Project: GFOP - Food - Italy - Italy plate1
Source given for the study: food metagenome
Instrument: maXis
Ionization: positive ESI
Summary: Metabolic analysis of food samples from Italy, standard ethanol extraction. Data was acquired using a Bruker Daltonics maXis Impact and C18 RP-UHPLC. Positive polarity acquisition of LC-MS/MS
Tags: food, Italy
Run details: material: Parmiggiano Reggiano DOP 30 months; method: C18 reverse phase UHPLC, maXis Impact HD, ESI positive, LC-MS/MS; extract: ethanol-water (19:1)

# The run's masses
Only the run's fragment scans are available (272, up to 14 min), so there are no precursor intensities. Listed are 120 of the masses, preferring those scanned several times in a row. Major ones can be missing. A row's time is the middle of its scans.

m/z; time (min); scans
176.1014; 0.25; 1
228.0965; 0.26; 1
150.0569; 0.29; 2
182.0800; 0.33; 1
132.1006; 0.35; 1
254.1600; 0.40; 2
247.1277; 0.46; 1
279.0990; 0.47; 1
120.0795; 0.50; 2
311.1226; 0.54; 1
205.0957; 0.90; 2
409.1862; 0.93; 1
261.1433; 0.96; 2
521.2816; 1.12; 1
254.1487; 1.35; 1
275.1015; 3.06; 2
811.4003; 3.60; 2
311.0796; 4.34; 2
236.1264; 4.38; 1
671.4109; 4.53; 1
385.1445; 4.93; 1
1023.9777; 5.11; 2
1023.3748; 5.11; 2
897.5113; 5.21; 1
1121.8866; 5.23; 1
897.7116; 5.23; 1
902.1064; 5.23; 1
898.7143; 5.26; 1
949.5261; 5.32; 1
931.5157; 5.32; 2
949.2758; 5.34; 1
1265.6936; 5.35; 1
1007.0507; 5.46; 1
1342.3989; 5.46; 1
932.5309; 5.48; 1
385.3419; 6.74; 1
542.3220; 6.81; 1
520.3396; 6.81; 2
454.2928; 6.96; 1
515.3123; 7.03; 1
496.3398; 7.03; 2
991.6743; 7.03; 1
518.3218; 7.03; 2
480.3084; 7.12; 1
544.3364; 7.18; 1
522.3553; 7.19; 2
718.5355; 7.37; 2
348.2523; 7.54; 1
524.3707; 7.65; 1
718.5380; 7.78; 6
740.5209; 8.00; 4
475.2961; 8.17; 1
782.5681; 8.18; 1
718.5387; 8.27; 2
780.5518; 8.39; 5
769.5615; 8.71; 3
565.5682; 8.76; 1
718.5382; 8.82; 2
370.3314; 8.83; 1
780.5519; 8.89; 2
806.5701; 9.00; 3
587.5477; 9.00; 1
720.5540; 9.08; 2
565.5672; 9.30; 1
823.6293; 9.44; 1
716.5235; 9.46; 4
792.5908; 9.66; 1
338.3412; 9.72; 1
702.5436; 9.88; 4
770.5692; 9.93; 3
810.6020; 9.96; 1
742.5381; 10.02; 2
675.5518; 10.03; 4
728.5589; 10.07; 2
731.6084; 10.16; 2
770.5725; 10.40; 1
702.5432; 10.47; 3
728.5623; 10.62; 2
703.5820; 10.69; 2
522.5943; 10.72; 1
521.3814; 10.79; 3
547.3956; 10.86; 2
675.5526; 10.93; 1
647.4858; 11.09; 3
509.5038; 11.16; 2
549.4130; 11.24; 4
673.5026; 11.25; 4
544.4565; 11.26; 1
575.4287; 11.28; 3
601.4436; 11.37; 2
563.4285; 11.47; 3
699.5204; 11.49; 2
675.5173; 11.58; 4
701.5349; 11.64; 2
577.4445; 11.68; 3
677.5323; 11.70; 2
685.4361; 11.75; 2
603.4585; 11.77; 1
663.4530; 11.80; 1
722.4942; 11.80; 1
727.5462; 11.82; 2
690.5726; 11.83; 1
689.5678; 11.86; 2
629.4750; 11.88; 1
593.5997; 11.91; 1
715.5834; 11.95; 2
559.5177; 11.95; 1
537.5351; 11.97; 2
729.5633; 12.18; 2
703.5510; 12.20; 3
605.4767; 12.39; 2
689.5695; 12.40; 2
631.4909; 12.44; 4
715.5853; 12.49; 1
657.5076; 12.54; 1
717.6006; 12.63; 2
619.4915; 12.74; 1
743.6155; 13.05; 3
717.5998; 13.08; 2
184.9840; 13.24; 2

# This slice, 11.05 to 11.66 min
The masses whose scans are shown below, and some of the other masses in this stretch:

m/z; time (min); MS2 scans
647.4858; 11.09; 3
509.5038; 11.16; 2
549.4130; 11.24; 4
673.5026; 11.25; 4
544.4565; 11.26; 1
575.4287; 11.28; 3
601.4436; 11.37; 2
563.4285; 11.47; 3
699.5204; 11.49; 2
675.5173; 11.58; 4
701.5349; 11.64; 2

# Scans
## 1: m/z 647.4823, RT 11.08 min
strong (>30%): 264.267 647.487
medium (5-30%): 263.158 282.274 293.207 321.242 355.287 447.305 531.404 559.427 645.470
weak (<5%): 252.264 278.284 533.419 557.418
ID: Tentative composition C37H68NaO7+. A better scan would help confirm this.

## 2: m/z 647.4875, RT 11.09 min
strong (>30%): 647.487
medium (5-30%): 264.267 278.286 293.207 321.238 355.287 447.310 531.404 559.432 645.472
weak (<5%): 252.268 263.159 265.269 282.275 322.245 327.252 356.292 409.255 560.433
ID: Tentative composition C37H68NaO7+. A better scan would help confirm this.

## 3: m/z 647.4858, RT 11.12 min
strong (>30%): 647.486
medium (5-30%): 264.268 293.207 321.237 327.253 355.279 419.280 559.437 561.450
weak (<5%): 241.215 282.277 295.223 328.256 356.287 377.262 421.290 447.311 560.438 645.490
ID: Tentative composition C37H68NaO7+.
Annotated peaks:
- 241.215: C15H29O2+
- 327.253: C19H35O4+
- 559.437: C35H59O5+
- 647.486: C37H68NaO7+ precursor

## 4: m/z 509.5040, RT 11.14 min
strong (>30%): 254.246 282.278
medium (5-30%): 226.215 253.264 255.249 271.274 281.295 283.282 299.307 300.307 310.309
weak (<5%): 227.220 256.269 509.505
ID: [M+H]+ of C32H64N2O2; a weak lead is N-[2-(tetradecanoylamino)ethyl]hexadecanamide, CCCCCCCCCCCCCCCC(=O)NCCNC(=O)CCCCCCCCCCCCC or something close to it. Class: Fatty Acyls.
Annotated peaks:
- 226.215: C14H28NO+
- 253.264: C16H33N2+
- 254.246: C16H32NO+
- 271.274: C16H35N2O+
- 281.295: C18H37N2+
- 282.278: C18H36NO+
- 310.309: C20H40NO+
- 509.505: C32H65N2O2+ precursor

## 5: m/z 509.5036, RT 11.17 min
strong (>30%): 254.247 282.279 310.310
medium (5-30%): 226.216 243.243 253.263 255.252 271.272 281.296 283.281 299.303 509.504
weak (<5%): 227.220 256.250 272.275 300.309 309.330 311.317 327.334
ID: [M+H]+ of C32H64N2O2; a weak lead is N-[2-(tetradecanoylamino)ethyl]hexadecanamide, CCCCCCCCCCCCCCCC(=O)NCCNC(=O)CCCCCCCCCCCCC or something close to it. Class: Fatty Acyls.
Annotated peaks:
- 226.216: C14H28NO+
- 243.243: C14H31N2O+
- 253.263: C16H33N2+
- 254.247: C16H32NO+
- 271.272: C16H35N2O+
- 281.296: C18H37N2+
- 282.279: C18H36NO+
- 299.303: C18H39N2O+
- 310.310: C20H40NO+
- 509.504: C32H65N2O2+ precursor

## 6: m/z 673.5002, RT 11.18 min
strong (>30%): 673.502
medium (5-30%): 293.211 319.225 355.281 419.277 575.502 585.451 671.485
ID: Tentative composition C39H70NaO7+. A better scan would help confirm this.
Annotated peaks:
- 293.211: C18H29O3+
- 585.451: C37H61O5+
- 673.502: C39H70NaO7+ precursor

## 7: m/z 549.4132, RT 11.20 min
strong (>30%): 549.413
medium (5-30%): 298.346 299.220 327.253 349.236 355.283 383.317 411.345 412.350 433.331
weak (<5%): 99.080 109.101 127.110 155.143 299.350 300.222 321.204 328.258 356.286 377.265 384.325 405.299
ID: Tentative composition C31H58NaO6+.
Annotated peaks:
- 99.080: C6H11O+
- 109.101: C8H13+
- 127.110: C8H15O+
- 155.143: C10H19O+
- 321.204: C17H30NaO4+
- 327.253: C19H35O4+
- 349.236: C19H34NaO4+
- 377.265: C21H38NaO4+
- 383.317: C23H43O4+
- 405.299: C23H42NaO4+

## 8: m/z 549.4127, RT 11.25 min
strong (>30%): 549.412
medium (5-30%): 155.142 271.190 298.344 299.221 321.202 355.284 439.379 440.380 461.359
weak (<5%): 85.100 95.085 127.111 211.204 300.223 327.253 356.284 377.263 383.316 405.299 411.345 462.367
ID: Tentative composition C31H58NaO6+.
Annotated peaks:
- 85.100: C6H13+
- 95.085: C7H11+
- 127.111: C8H15O+
- 155.142: C10H19O+
- 211.204: C14H27O+
- 271.190: C15H27O4+
- 299.221: C17H31O4+
- 321.202: C17H30NaO4+
- 327.253: C19H35O4+
- 355.284: C21H39O4+
- 377.263: C21H38NaO4+
- 383.316: C23H43O4+
- 405.299: C23H42NaO4+
- 439.379: C27H51O4+
- 549.412: C31H58NaO6+ precursor

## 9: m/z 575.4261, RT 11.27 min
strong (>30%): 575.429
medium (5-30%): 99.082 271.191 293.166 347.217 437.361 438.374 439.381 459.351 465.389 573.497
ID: Ion C33H60NaO6+, likely [M+Na]+ of C33H60O6; structure open. Class: Glycerolipids. A better scan would help confirm this.
Annotated peaks:
- 271.191: C15H27O4+
- 347.217: C19H32NaO4+
- 575.429: C33H60NaO6+ precursor

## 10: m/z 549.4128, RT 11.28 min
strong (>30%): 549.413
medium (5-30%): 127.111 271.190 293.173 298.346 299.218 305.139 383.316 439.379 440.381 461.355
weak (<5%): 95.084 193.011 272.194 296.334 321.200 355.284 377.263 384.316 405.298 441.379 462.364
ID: Tentative composition C31H58NaO6+.
Annotated peaks:
- 127.111: C8H15O+
- 271.190: C15H27O4+
- 321.200: C17H30NaO4+
- 355.284: C21H39O4+
- 377.263: C21H38NaO4+
- 383.316: C23H43O4+
- 405.298: C23H42NaO4+
- 439.379: C27H51O4+
- 549.413: C31H58NaO6+ precursor

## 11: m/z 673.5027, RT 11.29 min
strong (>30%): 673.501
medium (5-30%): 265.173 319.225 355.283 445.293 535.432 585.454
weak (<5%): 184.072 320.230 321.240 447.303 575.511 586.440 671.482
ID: Tentative composition C39H70NaO7+.
Annotated peaks:
- 265.173: C14H26NaO3+
- 445.293: C25H42NaO5+
- 673.501: C39H70NaO7+ precursor

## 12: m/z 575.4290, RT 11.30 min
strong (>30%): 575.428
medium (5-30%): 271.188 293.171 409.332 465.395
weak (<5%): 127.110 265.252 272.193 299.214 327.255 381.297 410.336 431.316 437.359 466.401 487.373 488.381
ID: Tentative composition C33H60NaO6+.
Annotated peaks:
- 127.110: C8H15O+
- 265.252: C18H33O+
- 299.214: C15H32NaO4+
- 409.332: C25H45O4+
- 465.395: C29H53O4+
- 575.428: C33H60NaO6+ precursor

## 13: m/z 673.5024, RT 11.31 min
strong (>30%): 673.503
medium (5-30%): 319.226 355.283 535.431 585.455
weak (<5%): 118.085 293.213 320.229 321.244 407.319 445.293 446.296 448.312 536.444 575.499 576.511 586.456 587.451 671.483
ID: Tentative composition C39H70NaO7+.
Annotated peaks:
- 445.293: C25H42NaO5+
- 673.503: C39H70NaO7+ precursor

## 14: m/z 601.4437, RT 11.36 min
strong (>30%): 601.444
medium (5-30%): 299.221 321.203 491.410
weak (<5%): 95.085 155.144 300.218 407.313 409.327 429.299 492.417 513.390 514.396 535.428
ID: Tentative composition C35H62NaO6+.
Annotated peaks:
- 95.085: C7H11+
- 299.221: C17H31O4+
- 491.410: C31H55O4+
- 601.444: C35H62NaO6+ precursor

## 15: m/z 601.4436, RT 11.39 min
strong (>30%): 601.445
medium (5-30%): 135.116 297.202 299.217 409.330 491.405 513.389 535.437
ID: Tentative composition C35H62NaO6+.
Annotated peaks:
- 135.116: C10H15+
- 535.437: C33H59O5+
- 601.445: C35H62NaO6+ precursor

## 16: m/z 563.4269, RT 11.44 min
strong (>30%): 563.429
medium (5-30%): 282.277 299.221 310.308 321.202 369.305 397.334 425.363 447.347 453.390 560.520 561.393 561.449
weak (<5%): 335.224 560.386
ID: Composition C32H60NaO6+; not identified further. A better scan would help confirm this.

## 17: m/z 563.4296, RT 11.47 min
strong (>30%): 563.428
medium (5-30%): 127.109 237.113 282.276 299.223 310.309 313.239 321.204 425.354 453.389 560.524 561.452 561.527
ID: Composition C32H60NaO6+; not identified further. A better scan would help confirm this.

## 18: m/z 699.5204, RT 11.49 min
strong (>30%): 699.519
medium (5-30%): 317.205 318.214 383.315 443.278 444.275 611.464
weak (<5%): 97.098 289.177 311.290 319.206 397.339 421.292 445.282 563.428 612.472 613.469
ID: Tentative composition C41H72NaO7+.
Annotated peaks:
- 311.290: C20H39O2+
- 317.205: C18H30NaO3+
- 383.315: C23H43O4+
- 397.339: C26H46NaO+
- 443.278: C25H40NaO5+
- 699.519: C41H72NaO7+ precursor

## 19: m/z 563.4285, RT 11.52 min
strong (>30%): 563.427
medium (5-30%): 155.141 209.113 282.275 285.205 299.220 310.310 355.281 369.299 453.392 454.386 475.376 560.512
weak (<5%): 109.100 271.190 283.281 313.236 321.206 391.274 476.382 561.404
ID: Tentative composition C32H60NaO6+.
Annotated peaks:
- 109.100: C8H13+
- 155.141: C10H19O+
- 271.190: C15H27O4+
- 285.205: C16H29O4+
- 313.236: C18H33O4+
- 369.299: C22H41O4+
- 563.427: C32H60NaO6+ precursor

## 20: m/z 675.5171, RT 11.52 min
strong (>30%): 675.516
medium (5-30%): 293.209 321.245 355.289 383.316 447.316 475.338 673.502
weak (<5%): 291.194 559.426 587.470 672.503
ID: Tentative composition C39H72NaO7+. A better scan would help confirm this.

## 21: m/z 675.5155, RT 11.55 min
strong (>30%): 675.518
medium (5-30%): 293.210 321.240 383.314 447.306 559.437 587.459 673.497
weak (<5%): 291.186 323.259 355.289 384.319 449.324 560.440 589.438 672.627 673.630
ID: Tentative composition C39H72NaO7+. Class: Glycerolipids. A better scan would help confirm this.
Annotated peaks:
- 293.210: C18H29O3+
- 323.259: C20H35O3+
- 447.306: C25H44NaO5+
- 675.518: C39H72NaO7+ precursor

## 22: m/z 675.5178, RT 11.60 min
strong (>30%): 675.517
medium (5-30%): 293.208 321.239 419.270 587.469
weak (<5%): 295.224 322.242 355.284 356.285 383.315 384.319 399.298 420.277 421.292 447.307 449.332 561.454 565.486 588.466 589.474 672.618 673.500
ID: Tentative composition C39H72NaO7+.
Annotated peaks:
- 355.284: C21H39O4+
- 383.315: C23H43O4+
- 419.270: C23H40NaO5+
- 447.307: C25H44NaO5+
- 565.486: C37H66NaO2+
- 675.517: C39H72NaO7+ precursor

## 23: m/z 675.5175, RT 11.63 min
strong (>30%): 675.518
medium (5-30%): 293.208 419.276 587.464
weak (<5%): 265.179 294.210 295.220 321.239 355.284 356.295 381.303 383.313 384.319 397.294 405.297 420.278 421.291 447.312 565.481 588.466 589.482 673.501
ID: Tentative composition C39H72NaO7+.
Annotated peaks:
- 265.179: C16H25O3+
- 295.220: C16H32NaO3+
- 355.284: C21H39O4+
- 397.294: C23H41O5+
- 419.276: C23H40NaO5+
- 675.518: C39H72NaO7+ precursor

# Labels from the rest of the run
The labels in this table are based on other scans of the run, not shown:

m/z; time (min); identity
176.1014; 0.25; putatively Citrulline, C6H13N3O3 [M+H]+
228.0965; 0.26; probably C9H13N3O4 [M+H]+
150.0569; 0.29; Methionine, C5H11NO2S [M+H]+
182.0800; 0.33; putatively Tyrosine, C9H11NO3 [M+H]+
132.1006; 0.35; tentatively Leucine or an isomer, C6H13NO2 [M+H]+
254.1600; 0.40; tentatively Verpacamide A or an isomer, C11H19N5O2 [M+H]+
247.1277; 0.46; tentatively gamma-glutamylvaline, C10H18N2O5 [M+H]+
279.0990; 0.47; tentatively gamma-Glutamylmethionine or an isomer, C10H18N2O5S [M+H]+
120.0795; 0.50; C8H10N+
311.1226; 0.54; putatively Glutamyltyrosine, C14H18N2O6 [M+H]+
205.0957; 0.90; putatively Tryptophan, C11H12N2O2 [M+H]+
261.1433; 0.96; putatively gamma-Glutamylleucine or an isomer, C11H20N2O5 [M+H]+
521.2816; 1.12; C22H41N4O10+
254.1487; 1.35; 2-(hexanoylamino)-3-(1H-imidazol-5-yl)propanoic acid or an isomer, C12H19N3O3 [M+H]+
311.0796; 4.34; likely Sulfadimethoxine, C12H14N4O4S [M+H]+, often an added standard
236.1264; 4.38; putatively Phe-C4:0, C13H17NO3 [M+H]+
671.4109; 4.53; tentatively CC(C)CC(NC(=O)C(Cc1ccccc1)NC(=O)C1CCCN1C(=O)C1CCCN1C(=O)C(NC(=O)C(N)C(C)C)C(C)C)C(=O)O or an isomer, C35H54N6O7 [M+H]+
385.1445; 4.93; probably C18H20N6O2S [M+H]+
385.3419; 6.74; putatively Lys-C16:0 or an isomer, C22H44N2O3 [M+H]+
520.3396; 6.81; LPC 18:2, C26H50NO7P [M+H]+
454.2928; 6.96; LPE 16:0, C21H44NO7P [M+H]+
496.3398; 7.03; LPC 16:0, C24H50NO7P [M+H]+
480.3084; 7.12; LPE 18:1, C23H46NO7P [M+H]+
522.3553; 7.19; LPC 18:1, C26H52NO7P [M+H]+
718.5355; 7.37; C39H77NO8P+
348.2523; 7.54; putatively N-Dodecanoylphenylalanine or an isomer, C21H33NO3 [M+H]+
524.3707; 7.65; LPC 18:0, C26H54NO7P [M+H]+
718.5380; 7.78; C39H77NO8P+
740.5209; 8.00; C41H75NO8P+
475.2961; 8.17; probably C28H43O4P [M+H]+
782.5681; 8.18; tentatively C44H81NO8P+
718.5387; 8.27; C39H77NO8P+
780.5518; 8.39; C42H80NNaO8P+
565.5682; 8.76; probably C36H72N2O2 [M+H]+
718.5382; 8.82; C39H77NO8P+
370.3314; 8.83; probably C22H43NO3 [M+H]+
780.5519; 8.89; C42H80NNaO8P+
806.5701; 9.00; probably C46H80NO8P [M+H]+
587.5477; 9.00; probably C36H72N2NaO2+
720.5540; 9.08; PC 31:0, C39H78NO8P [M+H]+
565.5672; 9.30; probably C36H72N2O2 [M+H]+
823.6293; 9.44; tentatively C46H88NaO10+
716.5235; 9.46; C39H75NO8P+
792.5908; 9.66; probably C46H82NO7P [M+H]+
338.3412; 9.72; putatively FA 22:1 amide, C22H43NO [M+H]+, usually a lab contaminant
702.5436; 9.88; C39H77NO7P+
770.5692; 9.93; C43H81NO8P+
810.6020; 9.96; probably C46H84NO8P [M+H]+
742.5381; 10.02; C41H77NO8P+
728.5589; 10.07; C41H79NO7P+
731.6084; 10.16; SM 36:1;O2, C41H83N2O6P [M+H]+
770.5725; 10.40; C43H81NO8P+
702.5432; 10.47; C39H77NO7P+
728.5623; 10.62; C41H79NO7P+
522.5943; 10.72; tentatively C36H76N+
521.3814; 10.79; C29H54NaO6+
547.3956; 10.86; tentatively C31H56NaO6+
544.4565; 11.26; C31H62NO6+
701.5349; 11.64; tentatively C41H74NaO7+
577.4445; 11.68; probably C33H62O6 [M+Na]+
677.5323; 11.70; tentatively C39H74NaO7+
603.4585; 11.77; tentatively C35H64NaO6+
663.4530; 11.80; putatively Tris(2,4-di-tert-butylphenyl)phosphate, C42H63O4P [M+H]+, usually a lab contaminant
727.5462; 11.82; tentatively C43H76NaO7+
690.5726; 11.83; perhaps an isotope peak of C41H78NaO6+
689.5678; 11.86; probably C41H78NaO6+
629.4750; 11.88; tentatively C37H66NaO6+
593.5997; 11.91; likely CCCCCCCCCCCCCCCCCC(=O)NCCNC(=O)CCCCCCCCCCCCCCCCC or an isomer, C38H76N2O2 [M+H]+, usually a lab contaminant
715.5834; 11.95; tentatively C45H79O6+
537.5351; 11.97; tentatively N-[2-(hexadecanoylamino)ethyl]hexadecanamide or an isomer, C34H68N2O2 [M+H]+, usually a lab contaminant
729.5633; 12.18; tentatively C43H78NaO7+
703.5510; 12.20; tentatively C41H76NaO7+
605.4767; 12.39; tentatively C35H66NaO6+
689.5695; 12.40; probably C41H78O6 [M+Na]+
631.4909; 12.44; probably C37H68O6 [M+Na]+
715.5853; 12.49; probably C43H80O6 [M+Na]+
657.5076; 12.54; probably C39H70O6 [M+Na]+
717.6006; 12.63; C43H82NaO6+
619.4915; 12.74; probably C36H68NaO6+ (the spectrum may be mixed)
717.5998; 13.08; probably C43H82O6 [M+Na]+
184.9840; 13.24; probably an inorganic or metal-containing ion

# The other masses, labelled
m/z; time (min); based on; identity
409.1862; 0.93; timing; probably [2M+H]+ of the molecule that gives 205.0957 (putatively Tryptophan)
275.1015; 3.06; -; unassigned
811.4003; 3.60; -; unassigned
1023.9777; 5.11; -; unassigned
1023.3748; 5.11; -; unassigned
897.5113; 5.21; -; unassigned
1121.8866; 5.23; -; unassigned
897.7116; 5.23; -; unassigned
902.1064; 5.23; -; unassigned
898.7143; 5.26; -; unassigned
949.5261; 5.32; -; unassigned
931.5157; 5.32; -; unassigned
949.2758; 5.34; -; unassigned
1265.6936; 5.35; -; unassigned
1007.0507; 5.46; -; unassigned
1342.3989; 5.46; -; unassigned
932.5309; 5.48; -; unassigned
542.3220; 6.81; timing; probably [M+Na]+ of the molecule that gives 520.3396 (LPC 18:2)
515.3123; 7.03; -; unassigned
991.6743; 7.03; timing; probably [2M+H]+ of the molecule that gives 496.3398 (LPC 16:0)
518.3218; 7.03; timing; probably [M+Na]+ of the molecule that gives 496.3398 (LPC 16:0)
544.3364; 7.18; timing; probably [M+Na]+ of the molecule that gives 522.3553 (LPC 18:1)
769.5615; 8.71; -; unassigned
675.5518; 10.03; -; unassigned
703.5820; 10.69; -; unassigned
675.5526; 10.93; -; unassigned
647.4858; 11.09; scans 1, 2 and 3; tentatively C37H68NaO7+
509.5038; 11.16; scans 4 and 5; tentatively N-[2-(tetradecanoylamino)ethyl]hexadecanamide or an isomer, C32H64N2O2 [M+H]+, usually a lab contaminant
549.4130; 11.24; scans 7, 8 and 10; tentatively C31H58NaO6+
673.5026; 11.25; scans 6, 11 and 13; tentatively C39H70NaO7+
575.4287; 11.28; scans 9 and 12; probably C33H60O6 [M+Na]+
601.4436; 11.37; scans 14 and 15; tentatively C35H62NaO6+
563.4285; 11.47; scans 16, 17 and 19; probably C32H60NaO6+
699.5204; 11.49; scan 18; tentatively C41H72NaO7+
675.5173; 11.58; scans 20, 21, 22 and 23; tentatively C39H72NaO7+
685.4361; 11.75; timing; probably [M+Na]+ of the molecule that gives 663.4530 (putatively Tris(2,4-di-tert-butylphenyl)phosphate), usually a lab contaminant
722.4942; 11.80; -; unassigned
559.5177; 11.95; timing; probably [M+Na]+ of the molecule that gives 537.5351 (tentatively N-[2-(hexadecanoylamino)ethyl]hexadecanamide or an isomer), usually a lab contaminant
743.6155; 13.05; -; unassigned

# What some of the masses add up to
- At 0.90 min, 2 masses probably come from one molecule, putatively Tryptophan (C11H12N2O2): 205.0957 [M+H]+ and 409.1862 [2M+H]+.
- At 6.81 min, 2 masses probably come from one molecule, LPC 18:2 (C26H50NO7P): 520.3396 [M+H]+ and 542.3220 [M+Na]+.
- At 7.03 min, 3 masses probably come from one molecule, LPC 16:0 (C24H50NO7P): 496.3398 [M+H]+, 518.3218 [M+Na]+ and 991.6743 [2M+H]+.
- At 7.19 min, 2 masses probably come from one molecule, LPC 18:1 (C26H52NO7P): 522.3553 [M+H]+ and 544.3364 [M+Na]+.
- At 11.80 min, 2 masses probably come from one molecule, putatively Tris(2,4-di-tert-butylphenyl)phosphate (C42H63O4P), usually a lab contaminant: 663.4530 [M+H]+ and 685.4361 [M+Na]+.
- At 11.97 min, 2 masses probably come from one molecule, tentatively N-[2-(hexadecanoylamino)ethyl]hexadecanamide or an isomer (C34H68N2O2), usually a lab contaminant: 537.5351 [M+H]+ and 559.5177 [M+Na]+.